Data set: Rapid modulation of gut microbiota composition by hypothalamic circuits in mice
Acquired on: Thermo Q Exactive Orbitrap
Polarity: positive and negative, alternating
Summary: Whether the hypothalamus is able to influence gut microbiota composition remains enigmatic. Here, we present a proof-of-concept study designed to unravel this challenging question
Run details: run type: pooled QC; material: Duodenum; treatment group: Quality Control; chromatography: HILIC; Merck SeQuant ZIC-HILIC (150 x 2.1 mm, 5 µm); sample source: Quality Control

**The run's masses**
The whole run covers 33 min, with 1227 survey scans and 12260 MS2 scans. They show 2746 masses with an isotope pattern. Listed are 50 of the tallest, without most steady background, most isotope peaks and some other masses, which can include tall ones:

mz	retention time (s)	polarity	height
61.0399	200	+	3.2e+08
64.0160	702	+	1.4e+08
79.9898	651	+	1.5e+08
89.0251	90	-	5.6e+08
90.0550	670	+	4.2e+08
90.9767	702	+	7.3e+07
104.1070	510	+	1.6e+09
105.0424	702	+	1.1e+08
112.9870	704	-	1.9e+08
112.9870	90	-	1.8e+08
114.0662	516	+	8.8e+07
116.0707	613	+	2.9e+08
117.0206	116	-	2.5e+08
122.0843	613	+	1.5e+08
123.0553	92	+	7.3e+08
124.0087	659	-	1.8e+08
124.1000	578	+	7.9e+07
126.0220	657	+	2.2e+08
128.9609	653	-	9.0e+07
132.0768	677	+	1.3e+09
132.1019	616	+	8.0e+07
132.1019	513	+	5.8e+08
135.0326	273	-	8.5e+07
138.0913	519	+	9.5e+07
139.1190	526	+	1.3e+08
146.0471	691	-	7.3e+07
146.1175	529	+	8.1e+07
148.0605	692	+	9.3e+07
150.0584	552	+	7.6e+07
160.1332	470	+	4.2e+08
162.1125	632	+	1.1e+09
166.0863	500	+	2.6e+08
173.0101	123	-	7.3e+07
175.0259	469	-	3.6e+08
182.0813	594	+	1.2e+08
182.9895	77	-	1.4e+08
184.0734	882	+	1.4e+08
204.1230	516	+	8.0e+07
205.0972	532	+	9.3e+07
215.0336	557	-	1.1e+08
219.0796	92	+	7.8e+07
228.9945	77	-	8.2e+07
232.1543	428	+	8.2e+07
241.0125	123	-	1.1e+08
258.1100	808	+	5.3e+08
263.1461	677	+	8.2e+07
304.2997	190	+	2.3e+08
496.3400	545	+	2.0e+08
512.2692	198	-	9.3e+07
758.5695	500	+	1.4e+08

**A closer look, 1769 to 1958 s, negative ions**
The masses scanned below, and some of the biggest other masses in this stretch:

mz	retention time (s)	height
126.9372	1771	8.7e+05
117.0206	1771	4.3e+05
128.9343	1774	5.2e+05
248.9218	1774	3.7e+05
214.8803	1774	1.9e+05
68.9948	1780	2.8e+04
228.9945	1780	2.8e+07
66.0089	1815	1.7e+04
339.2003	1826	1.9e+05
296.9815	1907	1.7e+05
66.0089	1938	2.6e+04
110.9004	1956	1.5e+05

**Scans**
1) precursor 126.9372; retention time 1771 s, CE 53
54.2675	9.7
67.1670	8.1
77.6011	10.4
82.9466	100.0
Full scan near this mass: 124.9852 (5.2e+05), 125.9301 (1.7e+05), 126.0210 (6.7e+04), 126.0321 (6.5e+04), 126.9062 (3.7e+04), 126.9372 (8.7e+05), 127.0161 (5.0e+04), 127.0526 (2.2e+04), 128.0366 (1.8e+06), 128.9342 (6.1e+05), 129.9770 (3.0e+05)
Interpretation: Likely inorganic or metal-containing ion. This scan alone may not settle the call.

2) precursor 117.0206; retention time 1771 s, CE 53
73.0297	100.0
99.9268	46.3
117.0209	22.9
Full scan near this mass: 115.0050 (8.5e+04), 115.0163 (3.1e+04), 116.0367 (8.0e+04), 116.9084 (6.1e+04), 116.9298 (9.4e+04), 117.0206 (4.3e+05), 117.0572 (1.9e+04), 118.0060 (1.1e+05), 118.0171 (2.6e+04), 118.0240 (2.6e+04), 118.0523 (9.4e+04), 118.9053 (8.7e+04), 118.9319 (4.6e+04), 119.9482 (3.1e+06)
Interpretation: Likely inorganic or metal-containing ion. This scan alone may not settle the call.

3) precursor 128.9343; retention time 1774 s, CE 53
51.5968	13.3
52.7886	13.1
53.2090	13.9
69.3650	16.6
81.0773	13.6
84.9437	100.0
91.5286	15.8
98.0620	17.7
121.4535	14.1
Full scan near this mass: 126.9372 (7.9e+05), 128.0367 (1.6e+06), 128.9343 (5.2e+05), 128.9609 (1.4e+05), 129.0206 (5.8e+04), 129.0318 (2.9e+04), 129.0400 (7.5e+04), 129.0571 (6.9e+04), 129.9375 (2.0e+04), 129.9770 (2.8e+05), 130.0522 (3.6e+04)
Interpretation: Likely inorganic or metal-containing ion. This scan alone may not settle the call.

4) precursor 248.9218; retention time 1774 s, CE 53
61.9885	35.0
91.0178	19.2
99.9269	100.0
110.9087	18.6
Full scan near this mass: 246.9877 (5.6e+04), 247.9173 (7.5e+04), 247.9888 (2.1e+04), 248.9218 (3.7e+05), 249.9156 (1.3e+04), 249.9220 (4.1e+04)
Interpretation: Likely inorganic or metal-containing ion. This scan alone may not settle the call.

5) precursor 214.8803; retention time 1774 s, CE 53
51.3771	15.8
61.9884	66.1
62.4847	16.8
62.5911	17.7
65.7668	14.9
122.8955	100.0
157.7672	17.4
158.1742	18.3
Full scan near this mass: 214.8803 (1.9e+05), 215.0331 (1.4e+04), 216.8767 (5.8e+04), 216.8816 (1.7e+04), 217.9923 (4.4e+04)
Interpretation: Likely inorganic or metal-containing ion. This scan alone may not settle the call.

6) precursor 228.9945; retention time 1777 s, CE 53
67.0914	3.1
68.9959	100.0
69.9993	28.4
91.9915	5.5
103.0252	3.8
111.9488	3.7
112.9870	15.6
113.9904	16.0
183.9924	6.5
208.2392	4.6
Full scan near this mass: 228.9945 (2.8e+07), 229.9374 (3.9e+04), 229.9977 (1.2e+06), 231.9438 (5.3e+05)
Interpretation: Ion formula C4H3F6O4-; adduct and structure open. Class: Organooxygen compounds. This scan alone may not settle the call.
Annotated peaks: 68.9959: CF3-

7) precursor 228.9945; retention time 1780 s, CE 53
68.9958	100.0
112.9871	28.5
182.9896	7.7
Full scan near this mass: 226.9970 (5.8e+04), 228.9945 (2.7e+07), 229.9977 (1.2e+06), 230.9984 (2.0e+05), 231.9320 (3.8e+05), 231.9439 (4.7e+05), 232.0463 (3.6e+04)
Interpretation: Best ion formula, uncertain: C4H3F6O4-.
Annotated peaks: 182.9896: C3HF6O2-; 68.9958: CF3-

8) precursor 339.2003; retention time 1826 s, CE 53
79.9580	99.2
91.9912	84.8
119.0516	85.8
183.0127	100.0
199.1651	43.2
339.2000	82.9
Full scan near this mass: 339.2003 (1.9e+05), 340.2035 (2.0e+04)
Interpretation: Best ion formula, uncertain: C19H31O3S-.
Annotated peaks: 339.2000: C19H31O3S- (precursor); 183.0127: C8H7O3S-

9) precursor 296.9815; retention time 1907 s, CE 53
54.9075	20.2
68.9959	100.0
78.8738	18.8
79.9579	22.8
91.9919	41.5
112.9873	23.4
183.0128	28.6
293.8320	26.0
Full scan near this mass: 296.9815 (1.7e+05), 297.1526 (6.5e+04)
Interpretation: Ion formula C5H4F6NaO6-; adduct and structure open. Another ion of the same compound would help confirm this.

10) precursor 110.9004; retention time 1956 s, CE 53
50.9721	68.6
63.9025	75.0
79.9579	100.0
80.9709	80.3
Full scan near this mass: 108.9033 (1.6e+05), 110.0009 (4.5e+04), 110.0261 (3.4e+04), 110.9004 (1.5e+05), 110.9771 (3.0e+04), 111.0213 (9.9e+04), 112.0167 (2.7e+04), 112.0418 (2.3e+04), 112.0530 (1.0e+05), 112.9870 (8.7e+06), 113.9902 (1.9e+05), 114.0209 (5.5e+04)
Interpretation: Likely inorganic or metal-containing ion.

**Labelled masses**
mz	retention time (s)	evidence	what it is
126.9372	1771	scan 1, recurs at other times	probably an inorganic or metal-containing ion (perhaps background, or a peak's tail)
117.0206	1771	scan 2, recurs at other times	probably an inorganic or metal-containing ion (perhaps background, or a peak's tail)
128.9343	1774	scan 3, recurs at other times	probably an inorganic or metal-containing ion (perhaps background, or a peak's tail)
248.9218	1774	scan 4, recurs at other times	probably an inorganic or metal-containing ion (perhaps background, or a peak's tail)
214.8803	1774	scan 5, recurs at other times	probably an inorganic or metal-containing ion (perhaps background, or a peak's tail)
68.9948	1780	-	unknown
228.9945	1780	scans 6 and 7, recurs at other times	probably C4H3F6O4- (perhaps background, or a peak's tail)
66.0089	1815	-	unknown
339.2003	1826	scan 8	tentatively C19H31O3S-
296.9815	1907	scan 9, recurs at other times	probably C5H4F6NaO6- (perhaps background, or a peak's tail)
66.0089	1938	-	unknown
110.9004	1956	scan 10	probably an inorganic or metal-containing ion